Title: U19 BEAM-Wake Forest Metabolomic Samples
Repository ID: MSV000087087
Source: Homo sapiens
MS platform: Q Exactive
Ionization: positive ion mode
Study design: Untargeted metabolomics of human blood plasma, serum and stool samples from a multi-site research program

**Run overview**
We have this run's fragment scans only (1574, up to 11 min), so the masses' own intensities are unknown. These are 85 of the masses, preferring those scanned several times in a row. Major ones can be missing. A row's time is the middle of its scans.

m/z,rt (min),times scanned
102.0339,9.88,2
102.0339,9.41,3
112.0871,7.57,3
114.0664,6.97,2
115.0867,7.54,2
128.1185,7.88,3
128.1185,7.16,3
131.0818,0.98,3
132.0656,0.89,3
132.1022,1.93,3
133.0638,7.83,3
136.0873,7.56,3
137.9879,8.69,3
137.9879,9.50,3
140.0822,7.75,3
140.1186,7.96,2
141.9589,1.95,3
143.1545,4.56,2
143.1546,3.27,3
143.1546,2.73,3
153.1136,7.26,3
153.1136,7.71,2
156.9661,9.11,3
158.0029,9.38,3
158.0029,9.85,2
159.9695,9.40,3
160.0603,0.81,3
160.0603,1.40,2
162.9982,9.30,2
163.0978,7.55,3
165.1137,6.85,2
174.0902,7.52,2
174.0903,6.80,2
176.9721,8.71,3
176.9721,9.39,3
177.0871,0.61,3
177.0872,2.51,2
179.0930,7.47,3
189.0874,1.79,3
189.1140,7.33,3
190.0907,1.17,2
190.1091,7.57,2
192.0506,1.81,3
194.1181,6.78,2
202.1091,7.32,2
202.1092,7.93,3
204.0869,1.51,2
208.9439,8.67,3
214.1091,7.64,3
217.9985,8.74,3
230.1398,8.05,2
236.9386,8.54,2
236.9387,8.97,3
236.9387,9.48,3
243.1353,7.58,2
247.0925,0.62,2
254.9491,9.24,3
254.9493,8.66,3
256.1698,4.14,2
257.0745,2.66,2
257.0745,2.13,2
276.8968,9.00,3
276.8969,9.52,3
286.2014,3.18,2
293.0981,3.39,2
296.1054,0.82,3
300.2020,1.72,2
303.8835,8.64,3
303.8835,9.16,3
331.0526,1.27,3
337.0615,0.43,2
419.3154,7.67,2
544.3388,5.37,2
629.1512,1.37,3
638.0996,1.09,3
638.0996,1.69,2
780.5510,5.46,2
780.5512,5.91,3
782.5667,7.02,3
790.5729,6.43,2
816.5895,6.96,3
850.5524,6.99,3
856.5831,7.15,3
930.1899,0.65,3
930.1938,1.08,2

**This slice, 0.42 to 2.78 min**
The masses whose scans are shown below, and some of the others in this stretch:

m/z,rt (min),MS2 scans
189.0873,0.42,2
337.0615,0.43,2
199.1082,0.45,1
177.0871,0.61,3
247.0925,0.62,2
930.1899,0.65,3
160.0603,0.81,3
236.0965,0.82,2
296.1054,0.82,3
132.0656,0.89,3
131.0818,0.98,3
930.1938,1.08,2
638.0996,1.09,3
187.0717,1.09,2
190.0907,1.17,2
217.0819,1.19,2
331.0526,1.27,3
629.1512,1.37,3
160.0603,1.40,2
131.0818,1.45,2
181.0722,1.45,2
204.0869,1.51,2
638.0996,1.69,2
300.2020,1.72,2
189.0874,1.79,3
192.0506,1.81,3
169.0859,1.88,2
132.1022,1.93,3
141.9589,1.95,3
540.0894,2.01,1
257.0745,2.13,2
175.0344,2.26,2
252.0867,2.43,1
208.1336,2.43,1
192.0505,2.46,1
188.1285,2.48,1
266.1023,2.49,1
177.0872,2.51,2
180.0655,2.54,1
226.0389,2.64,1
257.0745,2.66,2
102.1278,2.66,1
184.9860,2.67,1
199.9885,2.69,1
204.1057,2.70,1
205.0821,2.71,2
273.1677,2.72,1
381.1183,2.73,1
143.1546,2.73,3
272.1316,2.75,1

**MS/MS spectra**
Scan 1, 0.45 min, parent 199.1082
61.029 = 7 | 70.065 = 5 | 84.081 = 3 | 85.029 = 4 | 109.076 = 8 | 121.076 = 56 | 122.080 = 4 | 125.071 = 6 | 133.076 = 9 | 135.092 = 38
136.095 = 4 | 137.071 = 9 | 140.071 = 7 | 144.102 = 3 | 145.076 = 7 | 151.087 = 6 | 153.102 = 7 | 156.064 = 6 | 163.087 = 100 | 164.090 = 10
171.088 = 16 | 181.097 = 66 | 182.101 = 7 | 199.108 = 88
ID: C9H15N2O3+; most likely C9H14N2O3 as [M+H]+. No structure assigned. (p = 0.97). Class: Diazines.
Annotated peaks: 61.029 C2H5O2+ | 70.065 C4H8N+ | 109.076 C6H9N2+ loss of C3H6O3 | 121.076 C7H9N2+ loss of C2H6O3 | 125.071 C6H9N2O+ loss of C3H6O2 | 133.076 C8H9N2+ | 135.092 C8H11N2+ loss of CH2O2 + H2O | 137.071 C7H9N2O+ loss of C2H6O2 | 140.071 C7H10NO2+ loss of C2H5NO | 145.076 C9H9N2+ loss of 3 H2O | 151.087 C8H11N2O+ loss of CH4O2 | 153.102 C8H13N2O+ loss of CH2O2 | 163.087 C9H11N2O+ loss of 2 H2O | 181.097 C9H13N2O2+ loss of H2O | 199.108 C9H15N2O3+ precursor
Ranked candidates for C9H14N2O3 [M+H]+: 2-Methyl-3-(2',3',4'-trihydroxybutyl)pyrazine, Cc1nccnc1CC(O)C(O)CO (26%) | 4-(6-methylpyrazin-2-yl)butane-1,2,3-triol, Cc1cncc(CC(O)C(O)CO)n1 (22%) | none of these (52%)

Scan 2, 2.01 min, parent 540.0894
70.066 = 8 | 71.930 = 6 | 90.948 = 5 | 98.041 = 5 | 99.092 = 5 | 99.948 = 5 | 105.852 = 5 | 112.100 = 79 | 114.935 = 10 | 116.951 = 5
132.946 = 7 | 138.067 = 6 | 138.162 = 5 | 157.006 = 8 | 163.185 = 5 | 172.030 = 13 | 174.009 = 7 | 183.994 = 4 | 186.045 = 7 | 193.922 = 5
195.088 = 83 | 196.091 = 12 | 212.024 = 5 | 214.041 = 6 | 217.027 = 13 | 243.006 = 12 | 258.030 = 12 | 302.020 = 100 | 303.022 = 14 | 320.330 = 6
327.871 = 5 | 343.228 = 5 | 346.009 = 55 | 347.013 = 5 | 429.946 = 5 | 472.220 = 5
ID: By mass alone: 138.067 C6H8N3O+, 70.066 C4H8N+.

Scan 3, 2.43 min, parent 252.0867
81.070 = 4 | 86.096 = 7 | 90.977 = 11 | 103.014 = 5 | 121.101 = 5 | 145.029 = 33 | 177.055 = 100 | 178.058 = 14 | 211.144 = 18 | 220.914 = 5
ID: Composition C12H14NO5+; not identified further. (p = 0.99).
Annotated peaks: 121.101 C9H13+ | 145.029 C9H5O2+ | 177.055 C10H9O3+ loss of C2H5NO2

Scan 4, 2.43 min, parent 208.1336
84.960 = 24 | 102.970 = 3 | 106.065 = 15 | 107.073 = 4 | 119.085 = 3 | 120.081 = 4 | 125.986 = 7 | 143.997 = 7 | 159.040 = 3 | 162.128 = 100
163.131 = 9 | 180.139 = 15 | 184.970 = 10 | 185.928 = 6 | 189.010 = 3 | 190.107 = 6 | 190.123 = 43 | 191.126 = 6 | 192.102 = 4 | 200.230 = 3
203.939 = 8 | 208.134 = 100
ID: Composition C12H18NO2+; not identified further. (p = 1.00). Class: Pyridines and derivatives.
Annotated peaks: 106.065 C7H8N+ | 120.081 C8H10N+ loss of C4H8O2 | 162.128 C11H16N+ loss of CH2O2 | 180.139 C11H18NO+ loss of CO | 190.123 C12H16NO+ loss of H2O | 208.134 C12H18NO2+ precursor

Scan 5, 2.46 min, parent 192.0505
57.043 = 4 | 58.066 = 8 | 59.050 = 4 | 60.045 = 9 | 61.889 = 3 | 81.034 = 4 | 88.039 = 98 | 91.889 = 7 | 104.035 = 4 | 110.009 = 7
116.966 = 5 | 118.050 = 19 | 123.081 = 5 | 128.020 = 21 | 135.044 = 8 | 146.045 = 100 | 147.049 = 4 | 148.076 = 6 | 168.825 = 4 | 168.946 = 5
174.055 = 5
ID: Likely Nitrilotriacetic acid, O=C(O)CN(CC(=O)O)CC(=O)O (C6H9NO6, [M+H]+). (p = 0.85). Class: Carboxylic acids and derivatives.
Annotated peaks: 58.066 C3H8N+ | 60.045 C2H6NO+ | 88.039 C3H6NO2+ | 110.009 CH4NO5+ loss of C5H6O | 118.050 C4H8NO3+ loss of C2H2O3 | 128.020 CH6NO6+ loss of C5H4 | 146.045 C5H8NO4+ loss of CH2O2
Ranked candidates for C6H9NO6 [M+H]+: Nitrilotriacetic acid, O=C(O)CN(CC(=O)O)CC(=O)O (85%) | none of these (15%)

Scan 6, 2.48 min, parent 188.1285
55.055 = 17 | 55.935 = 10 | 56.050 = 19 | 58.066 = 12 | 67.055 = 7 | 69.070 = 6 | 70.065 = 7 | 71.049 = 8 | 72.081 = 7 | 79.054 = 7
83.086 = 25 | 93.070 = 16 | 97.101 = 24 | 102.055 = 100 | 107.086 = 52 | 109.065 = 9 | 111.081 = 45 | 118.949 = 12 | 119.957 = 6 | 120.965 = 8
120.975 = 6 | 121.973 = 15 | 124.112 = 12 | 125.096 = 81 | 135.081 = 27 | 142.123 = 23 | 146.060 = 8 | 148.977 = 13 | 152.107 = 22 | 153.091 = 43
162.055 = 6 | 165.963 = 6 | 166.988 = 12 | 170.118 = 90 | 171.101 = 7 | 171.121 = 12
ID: Composition C9H18NO3+; not identified further. (p = 0.99).
Annotated peaks: 55.055 C4H7+ | 56.050 C3H6N+ | 58.066 C3H8N+ | 67.055 C5H7+ | 69.070 C5H9+ | 70.065 C4H8N+ | 71.049 C4H7O+ | 72.081 C4H10N+ | 79.054 C6H7+ | 83.086 C6H11+ | 93.070 C7H9+ | 97.101 C7H13+ loss of C2H5NO3 | 102.055 C4H8NO2+ loss of C5H10O | 107.086 C8H11+ | 109.065 C7H9O+ | 111.081 C7H11O+ loss of C2H7NO2 | 124.112 C8H14N+ loss of CH2O2 + H2O | 125.096 C8H13O+ loss of CH5NO2 | 135.081 C9H11O+ loss of 2 H2O + NH3 | 142.123 C8H16NO+ loss of CH2O2 | 152.107 C9H14NO+ loss of 2 H2O | 153.091 C9H13O2+ loss of H2O + NH3 | 170.118 C9H16NO2+ loss of H2O | 171.101 C9H15O3+ loss of NH3

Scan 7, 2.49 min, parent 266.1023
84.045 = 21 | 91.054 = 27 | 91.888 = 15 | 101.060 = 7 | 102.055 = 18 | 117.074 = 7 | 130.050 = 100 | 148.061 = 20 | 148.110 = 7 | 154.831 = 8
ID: Level 2: N-Phenylacetylglutamic acid | C13H15NO5 | [M+H]+ | C(=O)(Cc1ccccc1)NC(CCC(=O)O)C(=O)O.
Annotated peaks: 84.045 C4H6NO+ | 91.054 C7H7+ benzyl/tropylium | 102.055 C4H8NO2+ | 130.050 C5H8NO3+ | 148.061 C5H10NO4+ (piece *NC(CCC(=O)O)C(=O)O)

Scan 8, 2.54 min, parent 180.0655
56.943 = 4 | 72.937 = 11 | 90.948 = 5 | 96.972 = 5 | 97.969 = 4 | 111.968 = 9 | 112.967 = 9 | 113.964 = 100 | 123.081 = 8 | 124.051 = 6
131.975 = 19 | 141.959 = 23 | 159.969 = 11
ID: Reads as inorganic or metal-containing ion. (p = 0.80)

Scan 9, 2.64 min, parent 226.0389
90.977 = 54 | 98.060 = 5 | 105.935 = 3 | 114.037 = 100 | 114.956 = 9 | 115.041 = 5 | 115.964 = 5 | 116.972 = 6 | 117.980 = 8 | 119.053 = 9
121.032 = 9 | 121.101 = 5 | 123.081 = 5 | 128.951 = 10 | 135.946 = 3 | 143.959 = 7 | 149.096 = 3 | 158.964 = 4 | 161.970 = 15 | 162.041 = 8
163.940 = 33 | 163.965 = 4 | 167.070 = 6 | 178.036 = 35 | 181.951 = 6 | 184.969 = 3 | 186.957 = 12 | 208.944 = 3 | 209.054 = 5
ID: C7H16NOS3+; most likely C7H15NOS3 as [M+H]+. No structure assigned. (p = 0.93).
Annotated peaks: 98.060 C5H8NO+ | 114.037 C5H8NS+ | 119.053 C5H11OS+ | 128.951 CH5OS3+ loss of C6H11N | 162.041 C6H12NS2+ loss of CH4OS | 178.036 C6H12NOS2+ loss of CH4S
Ranked candidates for C7H15NOS3 [M+H]+: methyl N-(4-methylsulfinylbutyl)carbamodithioate, CSC(=S)NCCCCS(C)=O (33%) | none of these (67%)

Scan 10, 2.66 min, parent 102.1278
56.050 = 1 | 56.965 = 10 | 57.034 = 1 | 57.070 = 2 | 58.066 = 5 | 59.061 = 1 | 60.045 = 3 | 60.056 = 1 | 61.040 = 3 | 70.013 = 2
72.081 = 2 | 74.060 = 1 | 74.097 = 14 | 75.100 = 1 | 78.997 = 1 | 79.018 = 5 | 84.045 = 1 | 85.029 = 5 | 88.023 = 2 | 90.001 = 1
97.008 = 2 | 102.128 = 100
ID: C6H16N+; most likely C6H15N as [M+H]+. No structure assigned.

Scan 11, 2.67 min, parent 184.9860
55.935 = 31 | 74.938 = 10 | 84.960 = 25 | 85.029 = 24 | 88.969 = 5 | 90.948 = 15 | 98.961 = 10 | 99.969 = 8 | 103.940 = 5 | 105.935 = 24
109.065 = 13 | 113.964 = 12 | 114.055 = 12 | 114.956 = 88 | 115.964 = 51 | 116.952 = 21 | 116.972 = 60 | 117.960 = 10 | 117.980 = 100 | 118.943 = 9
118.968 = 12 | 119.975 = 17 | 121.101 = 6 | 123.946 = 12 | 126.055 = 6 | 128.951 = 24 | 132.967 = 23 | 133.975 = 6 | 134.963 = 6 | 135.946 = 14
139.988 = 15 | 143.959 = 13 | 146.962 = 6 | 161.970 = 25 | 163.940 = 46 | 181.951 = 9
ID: Reads as inorganic or metal-containing ion. (p = 0.65)

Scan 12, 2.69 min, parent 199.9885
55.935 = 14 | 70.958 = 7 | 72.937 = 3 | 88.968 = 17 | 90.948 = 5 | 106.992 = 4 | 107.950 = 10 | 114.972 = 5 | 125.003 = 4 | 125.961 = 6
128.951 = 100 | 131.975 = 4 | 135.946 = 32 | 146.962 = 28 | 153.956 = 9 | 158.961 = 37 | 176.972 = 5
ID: Reads as inorganic or metal-containing ion. (p = 0.80)

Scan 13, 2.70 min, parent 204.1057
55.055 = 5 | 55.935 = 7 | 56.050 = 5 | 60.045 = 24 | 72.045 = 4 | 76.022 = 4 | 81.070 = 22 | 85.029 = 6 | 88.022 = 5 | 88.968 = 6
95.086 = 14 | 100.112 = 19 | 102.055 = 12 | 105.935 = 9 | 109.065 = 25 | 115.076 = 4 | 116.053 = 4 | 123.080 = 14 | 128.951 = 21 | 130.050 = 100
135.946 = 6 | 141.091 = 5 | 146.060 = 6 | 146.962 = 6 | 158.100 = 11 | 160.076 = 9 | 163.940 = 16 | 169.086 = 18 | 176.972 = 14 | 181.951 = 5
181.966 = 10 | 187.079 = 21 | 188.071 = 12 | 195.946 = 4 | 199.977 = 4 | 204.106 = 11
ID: Composition C9H18NO2S+; not identified further. This scan alone may not settle the call. Some main peaks are unassigned, so the spectrum may be mixed.

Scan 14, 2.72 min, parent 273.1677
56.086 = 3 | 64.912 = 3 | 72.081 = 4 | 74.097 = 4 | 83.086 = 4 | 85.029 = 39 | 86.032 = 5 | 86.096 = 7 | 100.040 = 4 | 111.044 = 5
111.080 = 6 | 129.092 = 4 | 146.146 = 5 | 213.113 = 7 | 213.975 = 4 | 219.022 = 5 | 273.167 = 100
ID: By mass alone: 111.080 C7H11O+, 86.096 C5H12N+, 83.086 C6H11+, 74.097 C4H12N+, 72.081 C4H10N+. Often a marker: 86.096 (leucine or isoleucine immonium); isomers are possible.

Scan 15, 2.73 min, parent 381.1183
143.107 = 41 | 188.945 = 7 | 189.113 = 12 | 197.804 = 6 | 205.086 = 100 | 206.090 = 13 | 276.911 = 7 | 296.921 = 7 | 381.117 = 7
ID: Tentative composition C18H21O9+. (p = 0.76).
Annotated peaks: 143.107 C8H15O2+ | 205.086 C12H13O3+ | 381.117 C18H21O9+ precursor

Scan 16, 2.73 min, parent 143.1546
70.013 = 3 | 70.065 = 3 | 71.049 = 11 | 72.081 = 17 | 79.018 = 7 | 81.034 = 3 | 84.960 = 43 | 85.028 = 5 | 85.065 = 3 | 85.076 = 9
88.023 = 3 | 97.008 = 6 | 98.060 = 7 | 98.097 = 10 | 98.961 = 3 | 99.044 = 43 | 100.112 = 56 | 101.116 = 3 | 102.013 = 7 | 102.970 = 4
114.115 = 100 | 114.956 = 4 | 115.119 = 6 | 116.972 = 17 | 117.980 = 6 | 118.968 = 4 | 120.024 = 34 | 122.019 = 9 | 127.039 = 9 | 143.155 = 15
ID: C8H19N2+; most likely C8H18N2 as [M+H]+. No structure assigned. (p = 0.85).
Annotated peaks: 72.081 C4H10N+ loss of C4H9N | 85.076 C4H9N2+ loss of C4H10 | 98.097 C6H12N+ loss of C2H7N | 100.112 C6H14N+ loss of C2H5N | 143.155 C8H19N2+ precursor

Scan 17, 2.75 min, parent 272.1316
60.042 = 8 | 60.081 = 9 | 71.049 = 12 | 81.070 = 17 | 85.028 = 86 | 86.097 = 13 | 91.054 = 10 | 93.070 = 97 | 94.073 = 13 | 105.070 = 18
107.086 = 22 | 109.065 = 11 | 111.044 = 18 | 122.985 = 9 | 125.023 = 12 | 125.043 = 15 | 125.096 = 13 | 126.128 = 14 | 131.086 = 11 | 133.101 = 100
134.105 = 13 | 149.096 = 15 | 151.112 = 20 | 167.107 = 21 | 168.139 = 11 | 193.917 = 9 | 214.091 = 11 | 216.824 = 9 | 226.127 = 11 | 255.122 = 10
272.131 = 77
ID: C13H22NO3S+; most likely C13H21NO3S as [M+H]+. No structure assigned. (p = 0.76).
Annotated peaks: 60.081 C3H10N+ | 71.049 C4H7O+ | 81.070 C6H9+ | 85.028 C4H5O2+ | 86.097 C5H12N+ | 91.054 C7H7+ | 93.070 C7H9+ | 105.070 C8H9+ | 107.086 C8H11+ | 109.065 C7H9O+ | 111.044 C6H7O2+ | 125.023 C6H5O3+ | 125.043 C7H9S+ | 125.096 C8H13O+ | 126.128 C8H16N+ | 131.086 C10H11+ | 133.101 C10H13+ | 149.096 C10H13O+ | 151.112 C10H15O+ | 167.107 C10H15O2+ | 168.139 C10H18NO+ | 214.091 C10H16NO2S+ loss of C3H6O | 226.127 C12H20NOS+ loss of CH2O2 | 272.131 C13H22NO3S+ precursor

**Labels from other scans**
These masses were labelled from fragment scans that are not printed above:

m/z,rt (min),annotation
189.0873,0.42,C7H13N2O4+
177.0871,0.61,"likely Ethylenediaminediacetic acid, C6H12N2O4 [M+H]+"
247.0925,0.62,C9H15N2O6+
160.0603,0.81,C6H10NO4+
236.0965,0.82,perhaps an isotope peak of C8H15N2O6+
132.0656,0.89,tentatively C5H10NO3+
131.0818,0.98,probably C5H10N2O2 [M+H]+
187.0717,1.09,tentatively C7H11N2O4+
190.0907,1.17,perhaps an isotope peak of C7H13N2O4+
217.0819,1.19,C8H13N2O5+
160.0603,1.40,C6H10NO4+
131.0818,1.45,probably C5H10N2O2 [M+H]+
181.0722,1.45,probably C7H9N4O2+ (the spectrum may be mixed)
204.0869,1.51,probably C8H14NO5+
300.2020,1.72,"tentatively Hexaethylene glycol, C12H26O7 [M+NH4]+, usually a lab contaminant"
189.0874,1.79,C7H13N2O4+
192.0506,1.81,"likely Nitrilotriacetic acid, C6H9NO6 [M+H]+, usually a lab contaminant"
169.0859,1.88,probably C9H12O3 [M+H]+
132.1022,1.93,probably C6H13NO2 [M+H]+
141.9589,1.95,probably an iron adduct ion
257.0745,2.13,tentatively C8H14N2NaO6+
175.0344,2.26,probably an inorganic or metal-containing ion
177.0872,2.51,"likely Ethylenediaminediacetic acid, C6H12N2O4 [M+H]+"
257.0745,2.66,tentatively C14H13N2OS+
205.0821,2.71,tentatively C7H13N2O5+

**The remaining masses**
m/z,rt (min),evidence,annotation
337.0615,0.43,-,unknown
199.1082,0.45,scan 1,probably C9H14N2O3 [M+H]+
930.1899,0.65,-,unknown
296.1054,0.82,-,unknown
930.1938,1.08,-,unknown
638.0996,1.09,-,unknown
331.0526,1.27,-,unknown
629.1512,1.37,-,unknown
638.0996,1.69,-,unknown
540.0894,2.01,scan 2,unknown
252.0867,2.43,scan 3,C12H14NO5+
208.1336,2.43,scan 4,C12H18NO2+
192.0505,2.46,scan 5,"likely Nitrilotriacetic acid, C6H9NO6 [M+H]+, usually a lab contaminant"
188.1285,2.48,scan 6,C9H18NO3+
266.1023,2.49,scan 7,"putatively N-Phenylacetylglutamic acid, C13H15NO5 [M+H]+"
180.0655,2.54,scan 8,probably an inorganic or metal-containing ion
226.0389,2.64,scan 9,probably C7H15NOS3 [M+H]+
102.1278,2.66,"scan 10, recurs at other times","probably C6H15N [M+H]+ (perhaps background, or a peak's tail)"
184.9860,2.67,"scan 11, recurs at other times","probably an inorganic or metal-containing ion (perhaps background, or a peak's tail)"
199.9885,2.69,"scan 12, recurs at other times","probably an inorganic or metal-containing ion (perhaps background, or a peak's tail)"
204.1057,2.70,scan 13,probably C9H18NO2S+ (the spectrum may be mixed)
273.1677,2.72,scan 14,unknown
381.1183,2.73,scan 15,tentatively C18H21O9+
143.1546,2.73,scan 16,probably C8H18N2 [M+H]+
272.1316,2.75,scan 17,probably C13H21NO3S [M+H]+